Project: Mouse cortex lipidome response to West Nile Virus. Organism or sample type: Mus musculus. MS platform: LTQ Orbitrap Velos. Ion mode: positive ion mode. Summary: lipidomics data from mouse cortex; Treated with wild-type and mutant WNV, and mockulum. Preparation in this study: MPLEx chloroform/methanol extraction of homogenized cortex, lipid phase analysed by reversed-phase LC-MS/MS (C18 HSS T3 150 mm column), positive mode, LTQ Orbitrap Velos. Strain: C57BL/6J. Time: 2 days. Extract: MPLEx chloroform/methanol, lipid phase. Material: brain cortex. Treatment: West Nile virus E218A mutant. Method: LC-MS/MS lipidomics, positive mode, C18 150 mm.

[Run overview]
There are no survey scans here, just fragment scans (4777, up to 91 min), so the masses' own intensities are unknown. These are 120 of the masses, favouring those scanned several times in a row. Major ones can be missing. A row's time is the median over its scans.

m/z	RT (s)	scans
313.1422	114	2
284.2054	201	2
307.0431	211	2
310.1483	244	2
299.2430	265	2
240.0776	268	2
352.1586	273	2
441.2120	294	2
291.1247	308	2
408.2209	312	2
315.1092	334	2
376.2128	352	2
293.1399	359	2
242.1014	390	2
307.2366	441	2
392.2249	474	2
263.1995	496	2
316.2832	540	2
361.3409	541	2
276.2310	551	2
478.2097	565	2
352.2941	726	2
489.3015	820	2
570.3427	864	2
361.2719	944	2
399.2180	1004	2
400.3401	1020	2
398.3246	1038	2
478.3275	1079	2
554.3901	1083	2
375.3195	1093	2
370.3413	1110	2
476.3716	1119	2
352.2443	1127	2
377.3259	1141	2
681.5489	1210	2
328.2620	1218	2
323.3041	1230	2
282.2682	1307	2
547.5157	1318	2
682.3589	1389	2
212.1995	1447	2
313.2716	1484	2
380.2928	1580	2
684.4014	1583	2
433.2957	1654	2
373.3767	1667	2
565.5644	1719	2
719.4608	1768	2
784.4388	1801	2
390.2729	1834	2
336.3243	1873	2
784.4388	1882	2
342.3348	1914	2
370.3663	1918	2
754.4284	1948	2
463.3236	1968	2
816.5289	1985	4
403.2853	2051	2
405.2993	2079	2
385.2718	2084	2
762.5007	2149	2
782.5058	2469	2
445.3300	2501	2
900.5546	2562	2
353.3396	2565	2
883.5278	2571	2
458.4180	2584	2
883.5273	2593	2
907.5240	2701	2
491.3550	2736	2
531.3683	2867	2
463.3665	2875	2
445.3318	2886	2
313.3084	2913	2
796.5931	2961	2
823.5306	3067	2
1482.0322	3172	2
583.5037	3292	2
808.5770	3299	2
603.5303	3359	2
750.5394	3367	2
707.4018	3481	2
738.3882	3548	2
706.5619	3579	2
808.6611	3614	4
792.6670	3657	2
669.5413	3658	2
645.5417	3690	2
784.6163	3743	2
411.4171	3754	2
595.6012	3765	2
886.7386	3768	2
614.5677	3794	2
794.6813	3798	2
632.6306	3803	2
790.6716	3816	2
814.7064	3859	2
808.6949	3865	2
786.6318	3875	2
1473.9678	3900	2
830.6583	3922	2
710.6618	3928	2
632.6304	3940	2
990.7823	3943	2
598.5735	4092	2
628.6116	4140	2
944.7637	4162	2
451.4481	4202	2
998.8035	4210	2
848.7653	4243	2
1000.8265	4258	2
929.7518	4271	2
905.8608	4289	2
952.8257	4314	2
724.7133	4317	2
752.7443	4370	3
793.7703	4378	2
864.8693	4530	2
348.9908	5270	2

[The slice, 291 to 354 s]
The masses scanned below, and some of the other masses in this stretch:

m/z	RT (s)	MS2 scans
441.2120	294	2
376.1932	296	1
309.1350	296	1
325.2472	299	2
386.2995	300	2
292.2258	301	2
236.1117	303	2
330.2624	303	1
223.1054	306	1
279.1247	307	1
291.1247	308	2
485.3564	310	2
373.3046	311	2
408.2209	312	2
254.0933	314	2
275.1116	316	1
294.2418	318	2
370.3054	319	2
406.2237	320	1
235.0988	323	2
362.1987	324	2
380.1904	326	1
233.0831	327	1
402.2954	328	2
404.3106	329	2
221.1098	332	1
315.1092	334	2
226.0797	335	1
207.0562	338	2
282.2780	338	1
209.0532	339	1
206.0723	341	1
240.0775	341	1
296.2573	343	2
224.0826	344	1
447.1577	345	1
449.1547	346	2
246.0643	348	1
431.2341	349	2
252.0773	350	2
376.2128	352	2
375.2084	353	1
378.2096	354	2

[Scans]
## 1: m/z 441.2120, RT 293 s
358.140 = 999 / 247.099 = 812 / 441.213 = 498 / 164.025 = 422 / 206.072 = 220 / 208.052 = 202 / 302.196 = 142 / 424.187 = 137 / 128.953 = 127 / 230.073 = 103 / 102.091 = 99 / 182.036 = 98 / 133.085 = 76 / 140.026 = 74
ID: Tentative composition C23H29N4O5+. This scan alone may not settle the call.
Peaks:
102.091 C5H12NO+
206.072 C15H10O+•
208.052 C14H8O2+•
230.073 C17H10O+•
247.099 C17H13NO+•
358.140 C18H20N3O5+
424.187 C23H26N3O5+
441.213 C23H29N4O5+ (precursor)

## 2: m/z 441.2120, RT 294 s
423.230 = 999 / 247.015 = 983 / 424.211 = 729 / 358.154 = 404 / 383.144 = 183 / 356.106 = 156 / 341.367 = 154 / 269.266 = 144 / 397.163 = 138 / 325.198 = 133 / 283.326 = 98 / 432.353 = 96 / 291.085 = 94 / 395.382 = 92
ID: Tentative composition C23H29N4O5+. This scan alone may not settle the call.

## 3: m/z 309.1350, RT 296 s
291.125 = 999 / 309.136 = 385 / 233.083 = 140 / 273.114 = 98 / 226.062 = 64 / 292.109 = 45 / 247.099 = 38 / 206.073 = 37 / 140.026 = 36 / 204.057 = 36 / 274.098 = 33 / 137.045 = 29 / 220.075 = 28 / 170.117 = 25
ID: Likely formula C16H21ClN2O2 ([M+H]+, ion C16H22ClN2O2+).
Peaks:
226.062 C11H13ClNO2+
233.083 C13H14ClN2+
273.114 C16H18ClN2+
291.125 C16H20ClN2O+
292.109 C16H19ClNO2+
309.136 C16H22ClN2O2+ (precursor)

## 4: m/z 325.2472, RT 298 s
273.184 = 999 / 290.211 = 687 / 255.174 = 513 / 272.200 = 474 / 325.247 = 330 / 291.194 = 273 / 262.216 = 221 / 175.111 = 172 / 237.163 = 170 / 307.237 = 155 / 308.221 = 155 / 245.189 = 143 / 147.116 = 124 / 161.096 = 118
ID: Losses from the precursor: NH3 to 308.221, H2O to 307.237, H2O + NH3 to 290.211. Formula candidates: C18H33N2O3+, score 0.84. The first would be C18H32N2O3 as [M+H]+. Under C18H33N2O3+: assigned product ions: 308.221 C18H30NO3+, 307.237 C18H31N2O2+, 290.211 C18H28NO2+, 272.200 C18H26NO+, 262.216 C17H28NO+, 245.189 C17H25O+, 175.111 C12H15O+, 161.096 C11H13O+, 147.116 C11H15+. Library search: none.

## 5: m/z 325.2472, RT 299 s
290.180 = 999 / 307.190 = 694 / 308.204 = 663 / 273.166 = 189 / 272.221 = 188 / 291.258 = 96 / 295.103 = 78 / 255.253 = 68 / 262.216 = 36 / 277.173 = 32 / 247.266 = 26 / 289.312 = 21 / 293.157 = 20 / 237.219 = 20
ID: Tentative composition C18H33N2O3+. Another ion of the same compound would help confirm this. Much of the strong signal is not assigned to this ion.

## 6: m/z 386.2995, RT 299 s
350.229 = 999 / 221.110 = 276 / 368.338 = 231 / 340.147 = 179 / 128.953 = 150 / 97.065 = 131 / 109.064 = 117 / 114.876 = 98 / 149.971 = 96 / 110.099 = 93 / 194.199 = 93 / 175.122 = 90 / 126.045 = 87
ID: By mass alone: 109.064 C7H9O+, 97.065 C6H9O+. No confident formula. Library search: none.

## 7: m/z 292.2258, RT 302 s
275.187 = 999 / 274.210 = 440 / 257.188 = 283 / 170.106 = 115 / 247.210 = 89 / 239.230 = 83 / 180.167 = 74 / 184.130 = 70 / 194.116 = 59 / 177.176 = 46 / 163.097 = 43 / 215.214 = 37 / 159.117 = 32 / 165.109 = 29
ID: Tentative composition C18H30NO2+.

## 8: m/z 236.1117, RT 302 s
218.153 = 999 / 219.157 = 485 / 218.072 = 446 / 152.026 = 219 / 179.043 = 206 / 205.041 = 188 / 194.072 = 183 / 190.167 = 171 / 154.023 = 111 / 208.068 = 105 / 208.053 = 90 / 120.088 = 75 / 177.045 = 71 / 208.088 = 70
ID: Tentative composition C9H18NO6+. This scan alone may not settle the call.

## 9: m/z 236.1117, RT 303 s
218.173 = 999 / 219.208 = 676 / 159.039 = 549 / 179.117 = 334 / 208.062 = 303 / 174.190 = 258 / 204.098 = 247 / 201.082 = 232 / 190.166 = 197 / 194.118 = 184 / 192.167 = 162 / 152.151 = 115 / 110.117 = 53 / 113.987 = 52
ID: Tentative composition C9H18NO6+. This scan alone may not settle the call. Much of the strong signal is not assigned to this ion.

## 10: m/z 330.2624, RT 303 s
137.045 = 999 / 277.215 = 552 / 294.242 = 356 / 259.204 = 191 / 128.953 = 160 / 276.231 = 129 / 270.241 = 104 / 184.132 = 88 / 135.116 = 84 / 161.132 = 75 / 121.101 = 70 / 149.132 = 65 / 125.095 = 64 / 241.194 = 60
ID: Composition C18H36NO4+; not identified further.
Peaks:
121.101 C9H13+
125.095 C8H13O+
135.116 C10H15+
149.132 C11H17+
161.132 C12H17+
184.132 C10H18NO2+
241.194 C18H25+
259.204 C18H27O+
270.241 C16H32NO2+
276.231 C18H30NO+
277.215 C18H29O2+
294.242 C18H32NO2+

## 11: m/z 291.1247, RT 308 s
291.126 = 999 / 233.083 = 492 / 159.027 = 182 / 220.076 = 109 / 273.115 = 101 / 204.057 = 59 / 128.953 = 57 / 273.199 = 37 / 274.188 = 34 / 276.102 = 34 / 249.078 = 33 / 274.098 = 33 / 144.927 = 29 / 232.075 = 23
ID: Tentative composition C16H20ClN2O+. Another ion of the same compound would help confirm this.
Peaks:
204.057 C12H11ClN+
220.076 C12H13ClN2+•
233.083 C13H14ClN2+
249.078 C13H14ClN2O+
273.115 C16H18ClN2+
274.098 C16H17ClNO+
291.126 C16H20ClN2O+ (precursor)

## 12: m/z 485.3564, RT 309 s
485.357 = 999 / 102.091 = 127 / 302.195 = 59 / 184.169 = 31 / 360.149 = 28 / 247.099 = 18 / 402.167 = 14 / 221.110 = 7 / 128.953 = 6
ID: [M+H]+ of C26H48N2O6; best candidate, uncertain: CC1(C)CC(OC(=O)CCC(=O)OC2CC(C)(C)N(CCO)C(C)(C)C2)CC(C)(C)N1CCO.
Possible structures for C26H48N2O6 [M+H]+ (probability):
CC1(C)CC(OC(=O)CCC(=O)OC2CC(C)(C)N(CCO)C(C)(C)C2)CC(C)(C)N1CCO (68%)
CCON1C(C)(C)CC(OC(=O)CCC(=O)OC2CC(C)(C)N(OCC)C(C)(C)C2)CC1(C)C (4%)
other (28%)
Peaks:
102.091 C5H12NO+
184.169 C11H22NO+
302.195 C15H28NO5+
485.357 C26H49N2O6+ (precursor)

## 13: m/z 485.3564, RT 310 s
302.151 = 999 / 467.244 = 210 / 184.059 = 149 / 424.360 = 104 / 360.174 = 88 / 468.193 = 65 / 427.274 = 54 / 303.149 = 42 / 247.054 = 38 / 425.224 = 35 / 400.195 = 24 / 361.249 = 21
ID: Composition C26H49N2O6+; not identified further. This scan alone may not settle the call. Much of the strong signal is not assigned to this ion.

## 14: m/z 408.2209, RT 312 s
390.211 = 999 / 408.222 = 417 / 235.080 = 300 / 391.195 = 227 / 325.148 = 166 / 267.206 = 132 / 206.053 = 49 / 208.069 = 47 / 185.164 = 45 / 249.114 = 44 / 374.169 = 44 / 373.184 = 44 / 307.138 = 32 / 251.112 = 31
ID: Losses from the precursor: NH3 to 391.195, H2O to 390.211. No confident formula. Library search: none.

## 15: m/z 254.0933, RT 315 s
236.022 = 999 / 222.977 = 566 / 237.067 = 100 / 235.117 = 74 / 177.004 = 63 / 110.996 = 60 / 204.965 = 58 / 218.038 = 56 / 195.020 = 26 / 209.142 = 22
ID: Composition C13H17ClNO2+; not identified further. This scan alone may not settle the call. Much of the strong signal is not assigned to this ion.

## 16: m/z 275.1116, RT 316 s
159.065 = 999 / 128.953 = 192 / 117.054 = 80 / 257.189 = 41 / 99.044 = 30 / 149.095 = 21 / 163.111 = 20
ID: Tentative composition C12H19O7+. This scan alone may not settle the call.
Possible structures for C12H18O7 [M+H]+ (probability):
2,3-diacetyloxypropyl 4-oxopentanoate, CC(=O)CCC(=O)OCC(COC(C)=O)OC(C)=O (16%)
CC(=O)CCC(=O)OC(COC(C)=O)COC(C)=O (in silico) (6%)
other (78%)
Peaks:
117.054 C5H9O3+
159.065 C7H11O4+

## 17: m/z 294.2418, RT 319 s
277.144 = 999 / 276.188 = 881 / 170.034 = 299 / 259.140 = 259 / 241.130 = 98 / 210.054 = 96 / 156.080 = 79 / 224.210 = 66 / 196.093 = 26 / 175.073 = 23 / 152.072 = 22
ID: Composition C18H32NO2+; not identified further. This scan alone may not settle the call. Much of the strong signal is not assigned to this ion.

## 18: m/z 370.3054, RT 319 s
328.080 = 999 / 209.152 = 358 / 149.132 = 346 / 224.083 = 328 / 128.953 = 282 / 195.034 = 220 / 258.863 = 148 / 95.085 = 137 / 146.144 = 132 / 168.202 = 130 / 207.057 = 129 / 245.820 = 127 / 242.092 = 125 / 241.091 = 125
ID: By mass alone: 149.132 C11H17+, 95.085 C7H11+. No confident formula. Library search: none.

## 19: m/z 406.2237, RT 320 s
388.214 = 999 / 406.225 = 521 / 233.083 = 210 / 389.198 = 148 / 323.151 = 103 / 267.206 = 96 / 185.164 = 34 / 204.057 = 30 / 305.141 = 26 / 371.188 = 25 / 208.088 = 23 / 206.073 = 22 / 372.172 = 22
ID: Likely formula C22H32ClN3O2 ([M+H]+, ion C22H33ClN3O2+).
Peaks:
233.083 C13H14ClN2+
267.206 C15H27N2O2+
323.151 C17H24ClN2O2+
388.214 C22H31ClN3O+
389.198 C22H30ClN2O2+
406.225 C22H33ClN3O2+ (precursor)

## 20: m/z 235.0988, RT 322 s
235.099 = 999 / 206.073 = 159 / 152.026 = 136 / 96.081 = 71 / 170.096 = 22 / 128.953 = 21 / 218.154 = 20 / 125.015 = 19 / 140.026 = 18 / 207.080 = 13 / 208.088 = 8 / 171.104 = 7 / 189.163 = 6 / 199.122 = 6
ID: Formula candidates: C13H16ClN2+, score 0.67. The first would be C13H15ClN2 as [M+H]+. Under C13H16ClN2+: peaks explained: 208.088 C12H15ClN+, 206.073 C12H13ClN+, 170.096 C12H12N+, 152.026 C8H7ClN+, 140.026 C7H7ClN+, 125.015 C7H6Cl+, 96.081 C6H10N+. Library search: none.

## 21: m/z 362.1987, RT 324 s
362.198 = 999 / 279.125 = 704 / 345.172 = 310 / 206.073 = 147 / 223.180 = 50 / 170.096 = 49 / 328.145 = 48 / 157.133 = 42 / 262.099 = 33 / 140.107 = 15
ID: Losses from the precursor: NH3 to 345.172. By mass alone: 170.096 C12H12N+, 157.133 C8H17N2O+. Formula candidates: C20H29ClN3O+, score 0.27. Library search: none.

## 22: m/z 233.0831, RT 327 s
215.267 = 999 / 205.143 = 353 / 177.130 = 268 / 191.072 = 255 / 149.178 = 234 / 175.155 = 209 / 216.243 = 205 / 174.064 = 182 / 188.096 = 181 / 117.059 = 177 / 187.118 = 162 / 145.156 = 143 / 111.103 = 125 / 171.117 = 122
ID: Losses from the precursor: C2H2O to 191.072. No confident formula. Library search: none.

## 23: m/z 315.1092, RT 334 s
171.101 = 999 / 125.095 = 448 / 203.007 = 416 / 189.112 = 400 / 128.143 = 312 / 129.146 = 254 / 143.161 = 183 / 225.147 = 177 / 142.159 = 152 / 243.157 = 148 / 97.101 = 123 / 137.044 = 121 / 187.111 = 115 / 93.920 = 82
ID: By mass alone: 171.101 C9H15O3+, 128.143 C8H18N+, 125.095 C8H13O+, 97.101 C7H13+. No confident formula. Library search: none.

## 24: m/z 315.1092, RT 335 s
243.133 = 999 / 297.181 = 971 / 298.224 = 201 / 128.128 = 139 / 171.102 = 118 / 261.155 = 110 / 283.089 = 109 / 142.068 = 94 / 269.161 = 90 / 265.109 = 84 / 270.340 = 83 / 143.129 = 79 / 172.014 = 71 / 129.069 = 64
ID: By mass alone: 171.102 C9H15O3+, 129.069 C10H9+. No confident formula. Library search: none.

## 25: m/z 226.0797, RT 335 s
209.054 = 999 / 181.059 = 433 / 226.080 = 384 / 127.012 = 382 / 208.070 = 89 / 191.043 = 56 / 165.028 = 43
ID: Losses from the precursor: NH3 to 209.054, CH3NO to 181.059. No confident formula. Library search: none.

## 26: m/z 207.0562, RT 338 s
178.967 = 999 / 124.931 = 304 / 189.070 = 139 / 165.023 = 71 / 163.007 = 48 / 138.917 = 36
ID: Composition C12H12ClO+; not identified further. This scan alone may not settle the call. Much of the strong signal is not assigned to this ion.

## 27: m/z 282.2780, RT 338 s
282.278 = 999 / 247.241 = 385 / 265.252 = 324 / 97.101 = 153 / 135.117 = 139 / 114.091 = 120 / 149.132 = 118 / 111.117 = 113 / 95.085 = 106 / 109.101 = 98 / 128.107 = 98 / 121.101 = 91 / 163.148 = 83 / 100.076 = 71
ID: Tentatively the lipid FA 18:1 amide (C18H35NO, [M+H]+).
Peaks:
95.085 C7H11+
97.101 C7H13+
100.076 C5H10NO+
109.101 C8H13+
111.117 C8H15+
114.091 C6H12NO+
121.101 C9H13+
128.107 C7H14NO+
135.117 C10H15+
149.132 C11H17+
247.241 C18H31+
265.252 C18H33O+
282.278 C18H36NO+ (precursor)

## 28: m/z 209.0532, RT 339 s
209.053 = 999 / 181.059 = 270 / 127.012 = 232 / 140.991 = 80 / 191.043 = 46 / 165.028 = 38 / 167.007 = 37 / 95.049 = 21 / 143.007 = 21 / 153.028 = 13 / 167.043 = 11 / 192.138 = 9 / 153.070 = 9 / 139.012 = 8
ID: Tentative composition C12H12ClO+. The selected precursor is its M+2 isotope peak.

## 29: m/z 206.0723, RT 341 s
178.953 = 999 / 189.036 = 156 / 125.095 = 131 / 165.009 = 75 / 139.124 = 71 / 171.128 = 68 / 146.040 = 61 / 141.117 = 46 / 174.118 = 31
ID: Composition C12H13ClN+; not identified further. This scan alone may not settle the call. Much of the strong signal is not assigned to this ion.

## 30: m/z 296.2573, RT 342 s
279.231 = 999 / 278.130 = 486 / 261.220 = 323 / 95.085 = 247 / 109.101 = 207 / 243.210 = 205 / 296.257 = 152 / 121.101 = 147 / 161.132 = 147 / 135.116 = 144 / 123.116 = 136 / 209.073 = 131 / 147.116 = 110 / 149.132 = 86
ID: Tentatively the lipid FA 18:3 (C18H30O2, [M+NH4]+).
Peaks:
95.085 C7H11+
109.101 C8H13+
121.101 C9H13+
123.116 C9H15+
135.116 C10H15+
147.116 C11H15+
149.132 C11H17+
161.132 C12H17+
243.210 C18H27+
261.220 C18H29O+
279.231 C18H31O2+
296.257 C18H34NO2+ (precursor)

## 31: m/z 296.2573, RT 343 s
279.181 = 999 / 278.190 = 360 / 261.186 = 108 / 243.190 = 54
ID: Tentative composition C18H34NO2+. Another ion of the same compound would help confirm this. Much of the strong signal is not assigned to this ion.

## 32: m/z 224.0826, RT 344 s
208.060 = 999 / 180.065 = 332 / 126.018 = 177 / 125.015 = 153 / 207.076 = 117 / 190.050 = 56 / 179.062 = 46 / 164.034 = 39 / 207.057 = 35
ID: Tentative composition C12H15ClNO+. Much of the strong signal is not assigned to this ion.

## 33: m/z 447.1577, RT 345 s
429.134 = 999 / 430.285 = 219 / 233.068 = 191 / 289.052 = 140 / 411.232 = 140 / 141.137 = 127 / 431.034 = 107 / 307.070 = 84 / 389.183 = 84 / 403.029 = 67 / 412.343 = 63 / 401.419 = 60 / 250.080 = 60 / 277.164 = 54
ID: Tentative composition C24H29Cl2N2O2+. Another ion of the same compound would help confirm this.

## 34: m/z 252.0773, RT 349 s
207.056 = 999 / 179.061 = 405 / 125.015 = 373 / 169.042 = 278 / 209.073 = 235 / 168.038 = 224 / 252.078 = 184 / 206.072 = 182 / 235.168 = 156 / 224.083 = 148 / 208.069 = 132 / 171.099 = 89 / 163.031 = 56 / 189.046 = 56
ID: Likely formula C13H14ClNO2 ([M+H]+, ion C13H15ClNO2+). Class: Benzene and substituted derivatives.
Possible structures for C13H14ClNO2 [M+H]+ (probability):
N-[(1S)-1-(2-chlorophenyl)-2-oxocyclohexyl]formamide, O=CNC1(c2ccccc2Cl)CCCCC1=O (in silico) (20%)
other (80%)
Peaks:
125.015 C7H6Cl+
163.031 C10H8Cl+
169.042 C9H10ClO+
179.061 C11H12Cl+
189.046 C12H10Cl+
206.072 C12H13ClN+
207.056 C12H12ClO+
209.073 C12H14ClO+
224.083 C12H15ClNO+
252.078 C13H15ClNO2+ (precursor)

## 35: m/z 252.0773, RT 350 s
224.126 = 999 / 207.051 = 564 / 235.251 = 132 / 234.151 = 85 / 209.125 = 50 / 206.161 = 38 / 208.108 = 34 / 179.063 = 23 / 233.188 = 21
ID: Composition C13H15ClNO2+; not identified further. This scan alone may not settle the call. Much of the strong signal is not assigned to this ion.

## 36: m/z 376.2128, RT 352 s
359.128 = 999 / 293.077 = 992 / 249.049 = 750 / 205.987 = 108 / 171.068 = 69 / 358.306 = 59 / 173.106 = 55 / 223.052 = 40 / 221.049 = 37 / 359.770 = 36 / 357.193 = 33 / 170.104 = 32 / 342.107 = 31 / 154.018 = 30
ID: Tentative composition C21H31ClN3O+. This scan alone may not settle the call. Much of the strong signal is not assigned to this ion.

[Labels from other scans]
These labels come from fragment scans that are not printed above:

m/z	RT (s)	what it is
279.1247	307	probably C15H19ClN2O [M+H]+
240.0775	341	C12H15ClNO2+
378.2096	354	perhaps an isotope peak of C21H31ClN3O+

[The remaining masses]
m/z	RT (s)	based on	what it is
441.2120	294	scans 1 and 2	tentatively C23H29N4O5+
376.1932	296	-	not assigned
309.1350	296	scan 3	probably C16H21ClN2O2 [M+H]+
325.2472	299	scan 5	tentatively C18H33N2O3+ (the spectrum may be mixed)
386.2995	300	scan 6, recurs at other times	not assigned (perhaps background, or a peak's tail)
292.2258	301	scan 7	tentatively C18H30NO2+
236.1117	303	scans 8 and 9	tentatively C9H18NO6+
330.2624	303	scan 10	C18H36NO4+
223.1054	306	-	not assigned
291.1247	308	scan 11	tentatively C16H20ClN2O+
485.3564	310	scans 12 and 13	tentatively CC1(C)CC(OC(=O)CCC(=O)OC2CC(C)(C)N(CCO)C(C)(C)C2)CC(C)(C)N1CCO, C26H48N2O6 [M+H]+, usually a lab contaminant
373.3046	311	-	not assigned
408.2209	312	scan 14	not assigned
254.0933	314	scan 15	probably C13H17ClNO2+ (the spectrum may be mixed)
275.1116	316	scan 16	tentatively C12H19O7+
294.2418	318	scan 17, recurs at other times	probably C18H32NO2+ (the spectrum may be mixed) (perhaps background, or a peak's tail)
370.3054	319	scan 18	not assigned
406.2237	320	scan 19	probably C22H32ClN3O2 [M+H]+
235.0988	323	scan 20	not assigned
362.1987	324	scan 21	not assigned
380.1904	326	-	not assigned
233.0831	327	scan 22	not assigned
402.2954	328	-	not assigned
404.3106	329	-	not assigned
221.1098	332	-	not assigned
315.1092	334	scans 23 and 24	not assigned
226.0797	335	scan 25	not assigned
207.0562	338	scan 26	probably C12H12ClO+ (the spectrum may be mixed)
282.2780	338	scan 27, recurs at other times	tentatively FA 18:1 amide, C18H35NO [M+H]+, usually a lab contaminant (perhaps background, or a peak's tail)
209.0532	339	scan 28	perhaps an isotope peak of C12H12ClO+
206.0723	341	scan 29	probably C12H13ClN+ (the spectrum may be mixed)
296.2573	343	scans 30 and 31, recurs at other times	tentatively FA 18:3, C18H30O2 [M+NH4]+ (perhaps background, or a peak's tail)
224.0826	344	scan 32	tentatively C12H15ClNO+ (the spectrum may be mixed)
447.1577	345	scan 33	tentatively C24H29Cl2N2O2+
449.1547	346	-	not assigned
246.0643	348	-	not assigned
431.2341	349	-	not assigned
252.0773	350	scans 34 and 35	probably C13H14ClNO2 [M+H]+
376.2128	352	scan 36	tentatively C21H31ClN3O+ (the spectrum may be mixed)
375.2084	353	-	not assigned